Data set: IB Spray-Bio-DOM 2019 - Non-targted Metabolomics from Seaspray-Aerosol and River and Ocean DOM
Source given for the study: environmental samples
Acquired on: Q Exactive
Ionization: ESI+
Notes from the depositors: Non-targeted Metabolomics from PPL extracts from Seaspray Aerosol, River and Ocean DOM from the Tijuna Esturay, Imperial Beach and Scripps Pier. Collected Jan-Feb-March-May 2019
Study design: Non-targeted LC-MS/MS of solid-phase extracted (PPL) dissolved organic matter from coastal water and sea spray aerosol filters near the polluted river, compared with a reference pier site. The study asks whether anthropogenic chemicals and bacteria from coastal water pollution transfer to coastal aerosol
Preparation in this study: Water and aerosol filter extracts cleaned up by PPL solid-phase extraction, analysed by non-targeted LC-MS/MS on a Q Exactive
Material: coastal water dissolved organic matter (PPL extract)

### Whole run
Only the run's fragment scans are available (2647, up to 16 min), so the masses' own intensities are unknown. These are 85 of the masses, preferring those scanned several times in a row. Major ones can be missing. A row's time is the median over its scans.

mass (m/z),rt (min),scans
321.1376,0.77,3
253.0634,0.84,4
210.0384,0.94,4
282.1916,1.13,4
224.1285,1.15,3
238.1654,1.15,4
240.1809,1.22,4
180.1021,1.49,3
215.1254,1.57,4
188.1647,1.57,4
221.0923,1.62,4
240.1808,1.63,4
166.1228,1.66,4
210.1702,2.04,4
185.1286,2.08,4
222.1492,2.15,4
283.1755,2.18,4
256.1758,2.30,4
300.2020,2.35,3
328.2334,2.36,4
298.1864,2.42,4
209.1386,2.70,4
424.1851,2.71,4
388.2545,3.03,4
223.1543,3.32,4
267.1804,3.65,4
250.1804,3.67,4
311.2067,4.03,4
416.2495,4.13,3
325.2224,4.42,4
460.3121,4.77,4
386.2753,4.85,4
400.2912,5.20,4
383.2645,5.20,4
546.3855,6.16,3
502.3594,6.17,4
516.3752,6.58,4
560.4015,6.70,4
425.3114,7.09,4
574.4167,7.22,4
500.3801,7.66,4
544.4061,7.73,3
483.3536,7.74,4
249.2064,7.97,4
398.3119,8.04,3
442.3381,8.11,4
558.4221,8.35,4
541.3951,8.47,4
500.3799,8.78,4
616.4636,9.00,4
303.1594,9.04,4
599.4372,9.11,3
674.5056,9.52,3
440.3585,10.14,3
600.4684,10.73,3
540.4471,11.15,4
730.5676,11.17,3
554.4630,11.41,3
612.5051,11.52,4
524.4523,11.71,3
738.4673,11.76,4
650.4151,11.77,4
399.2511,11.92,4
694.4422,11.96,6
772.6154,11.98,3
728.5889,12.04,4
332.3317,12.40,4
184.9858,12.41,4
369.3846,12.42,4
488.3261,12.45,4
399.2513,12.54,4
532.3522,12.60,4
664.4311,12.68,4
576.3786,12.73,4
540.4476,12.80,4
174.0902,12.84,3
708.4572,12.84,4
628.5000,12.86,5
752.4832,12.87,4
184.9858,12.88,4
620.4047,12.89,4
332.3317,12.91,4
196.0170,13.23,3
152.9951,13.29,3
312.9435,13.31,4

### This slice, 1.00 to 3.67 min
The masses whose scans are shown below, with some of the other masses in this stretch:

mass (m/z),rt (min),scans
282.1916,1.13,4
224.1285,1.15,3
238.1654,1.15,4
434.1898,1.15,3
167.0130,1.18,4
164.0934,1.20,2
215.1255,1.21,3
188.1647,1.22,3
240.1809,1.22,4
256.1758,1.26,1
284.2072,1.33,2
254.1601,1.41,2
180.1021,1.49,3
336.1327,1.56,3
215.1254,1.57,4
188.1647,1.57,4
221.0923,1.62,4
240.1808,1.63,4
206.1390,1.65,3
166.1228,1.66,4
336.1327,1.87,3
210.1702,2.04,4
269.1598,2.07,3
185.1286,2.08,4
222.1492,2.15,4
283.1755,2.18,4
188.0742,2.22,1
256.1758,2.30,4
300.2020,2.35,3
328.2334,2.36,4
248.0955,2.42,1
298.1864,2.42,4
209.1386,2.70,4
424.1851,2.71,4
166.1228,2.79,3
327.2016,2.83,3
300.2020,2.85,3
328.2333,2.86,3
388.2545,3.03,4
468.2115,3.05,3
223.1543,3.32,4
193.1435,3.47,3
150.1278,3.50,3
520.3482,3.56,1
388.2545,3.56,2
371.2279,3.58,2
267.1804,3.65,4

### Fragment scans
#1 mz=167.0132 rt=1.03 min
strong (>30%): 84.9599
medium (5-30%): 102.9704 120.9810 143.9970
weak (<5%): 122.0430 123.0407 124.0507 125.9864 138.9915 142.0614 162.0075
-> Likely inorganic or metal-containing ion. Estimated probability 0.80.

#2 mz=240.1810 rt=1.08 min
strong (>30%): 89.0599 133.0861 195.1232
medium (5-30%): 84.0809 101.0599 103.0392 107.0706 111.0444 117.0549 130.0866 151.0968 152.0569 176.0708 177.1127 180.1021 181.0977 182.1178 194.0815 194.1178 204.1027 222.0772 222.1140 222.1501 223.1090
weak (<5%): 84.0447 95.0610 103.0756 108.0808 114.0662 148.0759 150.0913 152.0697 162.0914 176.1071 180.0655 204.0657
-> C10H26NO5+; most likely C10H22O5 as [M+NH4]+. No structure assigned. Estimated probability 0.89. Likely class: Organooxygen compounds.
Chance of each structure for C10H22O5 [M+NH4]+:
  3,6,9,12-Tetraoxatetradecan-1-ol, CCOCCOCCOCCOCCO 0.43
  not listed 0.57
Peak assignments:
  89.0599 C4H9O2+
  101.0599 C5H9O2+
  103.0392 C4H7O3+
  107.0706 C4H11O3+
  111.0444 C6H7O2+
  117.0549 C5H9O3+
  151.0968 C6H15O4+
  177.1127 C8H17O4+
  195.1232 C8H19O5+

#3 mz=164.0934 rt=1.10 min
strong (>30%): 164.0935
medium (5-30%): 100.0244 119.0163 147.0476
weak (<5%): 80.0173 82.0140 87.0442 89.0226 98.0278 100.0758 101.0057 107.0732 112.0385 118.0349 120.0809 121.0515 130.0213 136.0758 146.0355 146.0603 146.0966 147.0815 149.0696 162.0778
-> C7H10N5+; most likely C7H9N5 as [M+H]+. No structure assigned.

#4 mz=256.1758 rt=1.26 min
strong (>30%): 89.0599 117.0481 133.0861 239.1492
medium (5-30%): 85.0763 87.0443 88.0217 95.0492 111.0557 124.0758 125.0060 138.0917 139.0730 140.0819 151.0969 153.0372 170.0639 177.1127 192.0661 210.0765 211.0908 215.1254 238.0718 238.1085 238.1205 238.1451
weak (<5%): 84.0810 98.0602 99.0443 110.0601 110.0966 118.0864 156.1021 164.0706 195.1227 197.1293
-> Ion formula C10H26NO6+; adduct and structure open. Estimated probability 1.00.
Peak assignments:
  87.0443 C4H7O2+
  89.0599 C4H9O2+
  95.0492 C6H7O+
  99.0443 C5H7O2+
  151.0969 C6H15O4+
  156.1021 C8H14NO2+
  177.1127 C8H17O4+
  195.1227 C8H19O5+
  239.1492 C10H23O6+

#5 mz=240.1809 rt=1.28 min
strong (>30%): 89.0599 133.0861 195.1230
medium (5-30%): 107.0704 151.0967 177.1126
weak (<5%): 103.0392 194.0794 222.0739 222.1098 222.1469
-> [M+NH4]+ of C10H22O5, probably 3,6,9,12-Tetraoxatetradecan-1-ol, CCOCCOCCOCCOCCO. Estimated probability 0.73. Likely class: Organooxygen compounds.
Chance of each structure for C10H22O5 [M+NH4]+:
  3,6,9,12-Tetraoxatetradecan-1-ol, CCOCCOCCOCCOCCO 0.73
  not listed 0.27
Peak assignments:
  89.0599 C4H9O2+
  107.0704 C4H11O3+ (piece *OCCOCCO)
  151.0967 C6H15O4+ (piece *OCCOCCOCCO)
  177.1126 C8H17O4+
  195.1230 C8H19O5+

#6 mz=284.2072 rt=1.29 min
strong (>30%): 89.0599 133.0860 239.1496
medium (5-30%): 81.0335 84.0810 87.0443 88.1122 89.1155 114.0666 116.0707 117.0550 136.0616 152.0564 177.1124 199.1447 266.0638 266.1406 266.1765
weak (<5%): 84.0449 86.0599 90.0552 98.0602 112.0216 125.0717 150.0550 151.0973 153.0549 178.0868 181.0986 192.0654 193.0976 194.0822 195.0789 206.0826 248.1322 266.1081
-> C12H30NO6+; most likely C12H26O6 as [M+NH4]+. No structure assigned. Estimated probability 0.87. Likely class: Organooxygen compounds.
Chance of each structure for C12H26O6 [M+NH4]+:
  3,6,9,12,15-Pentaoxaheptadecan-1-ol, CCOCCOCCOCCOCCOCCO 0.41
  not listed 0.59
Peak assignments:
  81.0335 C5H5O+
  87.0443 C4H7O2+
  89.0599 C4H9O2+
  117.0550 C5H9O3+
  151.0973 C6H15O4+
  152.0564 C4H10NO5+
  239.1496 C10H23O6+

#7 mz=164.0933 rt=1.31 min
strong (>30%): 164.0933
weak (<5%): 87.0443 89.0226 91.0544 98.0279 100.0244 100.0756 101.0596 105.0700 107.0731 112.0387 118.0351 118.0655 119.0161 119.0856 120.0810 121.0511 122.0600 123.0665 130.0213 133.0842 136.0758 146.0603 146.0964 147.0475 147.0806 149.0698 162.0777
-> C7H10N5+; most likely C7H9N5 as [M+H]+. No structure assigned.

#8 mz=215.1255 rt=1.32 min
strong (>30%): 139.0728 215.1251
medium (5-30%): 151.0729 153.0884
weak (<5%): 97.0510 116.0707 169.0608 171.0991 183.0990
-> [M+H]+ of C7H14N6O2; a weak lead is 2-N,4-N-bis(methoxymethyl)-1,3,5-triazine-2,4,6-triamine, COCNc1nc(N)nc(NCOC)n1 or something close to it. Estimated probability 0.51.

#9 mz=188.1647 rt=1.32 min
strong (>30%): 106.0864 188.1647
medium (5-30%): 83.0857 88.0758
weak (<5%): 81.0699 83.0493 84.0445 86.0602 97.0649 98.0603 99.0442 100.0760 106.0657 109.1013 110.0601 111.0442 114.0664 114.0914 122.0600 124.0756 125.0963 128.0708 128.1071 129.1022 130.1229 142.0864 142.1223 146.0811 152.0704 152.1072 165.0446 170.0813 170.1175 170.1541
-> [M+H]+ of C10H21NO2; best candidate, uncertain: Cyclohexyldiethanolamine, OCCN(CCO)C1CCCCC1. Estimated probability 0.67. Likely class: Organonitrogen compounds.
Chance of each structure for C10H21NO2 [M+H]+:
  Cyclohexyldiethanolamine, OCCN(CCO)C1CCCCC1 0.67
  not listed 0.33
Peak assignments:
  83.0857 C6H11+
  88.0758 C4H10NO+
  106.0864 C4H12NO2+
  109.1013 C8H13+
  188.1647 C10H22NO2+ precursor

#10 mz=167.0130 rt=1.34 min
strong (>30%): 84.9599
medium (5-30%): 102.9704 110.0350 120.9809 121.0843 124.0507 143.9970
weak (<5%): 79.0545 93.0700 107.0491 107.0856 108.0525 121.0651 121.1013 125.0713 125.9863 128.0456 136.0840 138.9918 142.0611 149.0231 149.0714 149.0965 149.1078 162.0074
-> Likely inorganic or metal-containing ion. Estimated probability 0.80.

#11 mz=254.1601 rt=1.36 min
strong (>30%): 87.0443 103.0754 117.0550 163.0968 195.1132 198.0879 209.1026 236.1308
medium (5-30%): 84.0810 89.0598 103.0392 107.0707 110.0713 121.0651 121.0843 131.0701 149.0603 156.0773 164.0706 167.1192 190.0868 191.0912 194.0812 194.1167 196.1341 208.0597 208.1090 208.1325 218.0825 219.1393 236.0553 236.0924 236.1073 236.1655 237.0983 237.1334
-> Ion formula C10H24NO6+; adduct and structure open. This scan alone may not settle the call.

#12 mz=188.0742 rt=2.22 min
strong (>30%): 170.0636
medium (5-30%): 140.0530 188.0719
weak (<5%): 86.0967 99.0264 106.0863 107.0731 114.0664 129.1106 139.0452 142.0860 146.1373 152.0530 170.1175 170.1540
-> Ion formula C8H14NO2S+; adduct and structure open. Estimated probability 1.00. Likely class: Azoles.
Peak assignments:
  140.0530 C7H10NS+
  152.0530 C8H10NS+
  170.0636 C8H12NOS+

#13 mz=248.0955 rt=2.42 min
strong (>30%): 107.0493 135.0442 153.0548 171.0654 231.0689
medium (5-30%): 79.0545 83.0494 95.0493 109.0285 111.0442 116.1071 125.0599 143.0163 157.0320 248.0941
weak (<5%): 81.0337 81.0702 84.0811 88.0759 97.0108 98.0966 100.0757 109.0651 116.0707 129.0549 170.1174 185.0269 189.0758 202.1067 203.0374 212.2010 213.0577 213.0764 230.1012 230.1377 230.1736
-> Best ion formula, uncertain: C10H18NO4S+. Estimated probability 0.77.
Peak assignments:
  79.0545 C6H7+
  83.0494 C5H7O+
  95.0493 C6H7O+
  107.0493 C7H7O+
  109.0285 C6H5O2+
  111.0442 C6H7O2+
  125.0599 C7H9O2+
  135.0442 C8H7O2+
  143.0163 C6H7O2S+
  153.0548 C8H9O3+
  157.0320 C7H9O2S+
  171.0654 C8H11O4+
  231.0689 C10H15O4S+
  248.0941 C10H18NO4S+ precursor

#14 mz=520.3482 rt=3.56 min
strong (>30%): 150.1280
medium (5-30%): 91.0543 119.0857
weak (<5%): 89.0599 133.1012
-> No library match. Tentative formulas, best first: C26H50NO9+ 0.84. If C26H50NO9+: fragment formulas: 150.1280 C10H16N+, 119.0857 C9H11+, 91.0543 C7H7+.

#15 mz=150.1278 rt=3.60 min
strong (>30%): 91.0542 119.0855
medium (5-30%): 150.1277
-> Ion formula C10H16N+; adduct and structure open. Estimated probability 1.00. Likely class: Benzene and substituted derivatives.
Peak assignments:
  91.0542 C7H7+
  119.0855 C9H11+
  150.1277 C10H16N+ precursor

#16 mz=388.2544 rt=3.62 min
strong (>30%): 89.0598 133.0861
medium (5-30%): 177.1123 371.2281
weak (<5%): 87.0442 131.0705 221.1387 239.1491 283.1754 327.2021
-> [M+NH4]+ of C16H34O9; best candidate, uncertain: Octaethylene glycol, OCCOCCOCCOCCOCCOCCOCCOCCO. Estimated probability 0.60. Likely class: Organooxygen compounds.
Chance of each structure for C16H34O9 [M+NH4]+:
  Octaethylene glycol, OCCOCCOCCOCCOCCOCCOCCOCCO 0.60
  not listed 0.40
Peak assignments:
  87.0442 C4H7O2+
  89.0598 C4H9O2+
  177.1123 C8H17O4+
  371.2281 C16H35O9+

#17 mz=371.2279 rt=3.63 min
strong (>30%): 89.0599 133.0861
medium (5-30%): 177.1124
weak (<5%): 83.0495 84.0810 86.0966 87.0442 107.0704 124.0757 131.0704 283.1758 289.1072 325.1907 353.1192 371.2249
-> Comes out with scan 16, and the two masses fit one molecule, C16H34O9, as [M+NH4]+ there and [M+H]+ here. So this ion is probably C16H35O9+.
Peak assignments:
  87.0442 C4H7O2+
  89.0599 C4H9O2+
  177.1124 C8H17O4+
  371.2249 C16H35O9+ precursor

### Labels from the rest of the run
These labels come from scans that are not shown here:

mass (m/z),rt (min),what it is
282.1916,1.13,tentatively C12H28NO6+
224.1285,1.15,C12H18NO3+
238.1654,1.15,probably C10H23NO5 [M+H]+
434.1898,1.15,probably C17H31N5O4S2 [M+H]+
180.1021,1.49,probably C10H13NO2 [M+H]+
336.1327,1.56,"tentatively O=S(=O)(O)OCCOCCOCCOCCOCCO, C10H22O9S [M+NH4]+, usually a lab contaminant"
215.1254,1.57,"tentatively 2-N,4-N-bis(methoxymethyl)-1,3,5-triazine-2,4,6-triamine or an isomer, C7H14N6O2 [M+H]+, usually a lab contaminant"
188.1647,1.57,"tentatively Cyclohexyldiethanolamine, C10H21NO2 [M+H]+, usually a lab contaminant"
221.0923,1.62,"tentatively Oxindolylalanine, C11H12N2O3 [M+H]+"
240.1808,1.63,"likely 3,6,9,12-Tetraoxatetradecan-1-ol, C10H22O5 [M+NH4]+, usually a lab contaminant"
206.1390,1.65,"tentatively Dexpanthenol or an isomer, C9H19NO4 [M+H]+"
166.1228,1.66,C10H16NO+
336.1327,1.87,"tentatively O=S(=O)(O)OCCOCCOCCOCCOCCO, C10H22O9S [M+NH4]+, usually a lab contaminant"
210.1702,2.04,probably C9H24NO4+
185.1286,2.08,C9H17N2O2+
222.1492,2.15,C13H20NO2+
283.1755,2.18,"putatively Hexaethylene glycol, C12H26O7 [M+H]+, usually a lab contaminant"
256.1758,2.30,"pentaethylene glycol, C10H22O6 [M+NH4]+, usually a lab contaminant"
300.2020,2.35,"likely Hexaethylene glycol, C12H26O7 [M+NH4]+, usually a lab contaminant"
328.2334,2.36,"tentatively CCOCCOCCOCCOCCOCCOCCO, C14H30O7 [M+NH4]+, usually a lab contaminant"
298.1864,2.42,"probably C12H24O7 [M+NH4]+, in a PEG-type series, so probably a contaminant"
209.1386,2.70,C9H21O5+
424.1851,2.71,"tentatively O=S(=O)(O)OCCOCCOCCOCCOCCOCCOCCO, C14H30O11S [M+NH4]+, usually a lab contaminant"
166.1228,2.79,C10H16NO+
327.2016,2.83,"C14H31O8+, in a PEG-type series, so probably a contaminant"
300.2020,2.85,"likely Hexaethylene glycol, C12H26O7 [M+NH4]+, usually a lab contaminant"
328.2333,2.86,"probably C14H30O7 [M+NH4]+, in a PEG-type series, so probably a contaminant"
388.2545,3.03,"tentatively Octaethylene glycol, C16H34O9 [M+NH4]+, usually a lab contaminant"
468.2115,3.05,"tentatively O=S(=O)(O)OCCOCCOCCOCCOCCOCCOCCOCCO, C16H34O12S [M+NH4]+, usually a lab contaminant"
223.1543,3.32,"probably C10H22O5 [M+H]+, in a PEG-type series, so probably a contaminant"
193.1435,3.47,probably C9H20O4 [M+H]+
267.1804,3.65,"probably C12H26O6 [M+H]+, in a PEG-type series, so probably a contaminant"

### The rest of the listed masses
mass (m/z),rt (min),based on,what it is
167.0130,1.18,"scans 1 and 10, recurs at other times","probably an inorganic or metal-containing ion (perhaps background, or a peak's tail)"
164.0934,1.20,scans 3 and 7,probably C7H9N5 [M+H]+
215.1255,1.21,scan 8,"tentatively 2-N,4-N-bis(methoxymethyl)-1,3,5-triazine-2,4,6-triamine or an isomer, C7H14N6O2 [M+H]+, usually a lab contaminant"
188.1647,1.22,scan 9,"tentatively Cyclohexyldiethanolamine, C10H21NO2 [M+H]+, usually a lab contaminant"
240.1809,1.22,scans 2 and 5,"likely 3,6,9,12-Tetraoxatetradecan-1-ol, C10H22O5 [M+NH4]+, usually a lab contaminant"
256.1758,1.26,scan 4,C10H26NO6+
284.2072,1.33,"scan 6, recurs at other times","probably C12H26O6 [M+NH4]+ (perhaps background, or a peak's tail)"
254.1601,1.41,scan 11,probably C10H24NO6+
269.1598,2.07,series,"likely an ethoxylated polymer, in a series 44.026 Da apart in neutral mass"
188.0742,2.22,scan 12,C8H14NO2S+
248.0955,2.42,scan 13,tentatively C10H18NO4S+
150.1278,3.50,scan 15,C10H16N+
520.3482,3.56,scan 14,unknown
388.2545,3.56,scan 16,"tentatively Octaethylene glycol, C16H34O9 [M+NH4]+, usually a lab contaminant"
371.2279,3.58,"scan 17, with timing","probably [M+H]+ of the molecule that gives 388.2545 (tentatively Octaethylene glycol), usually a lab contaminant"

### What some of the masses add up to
- At 3.56 min, 2 masses probably come from one molecule, tentatively Octaethylene glycol (C16H34O9), usually a lab contaminant: 388.2545 [M+NH4]+ and 371.2279 [M+H]+.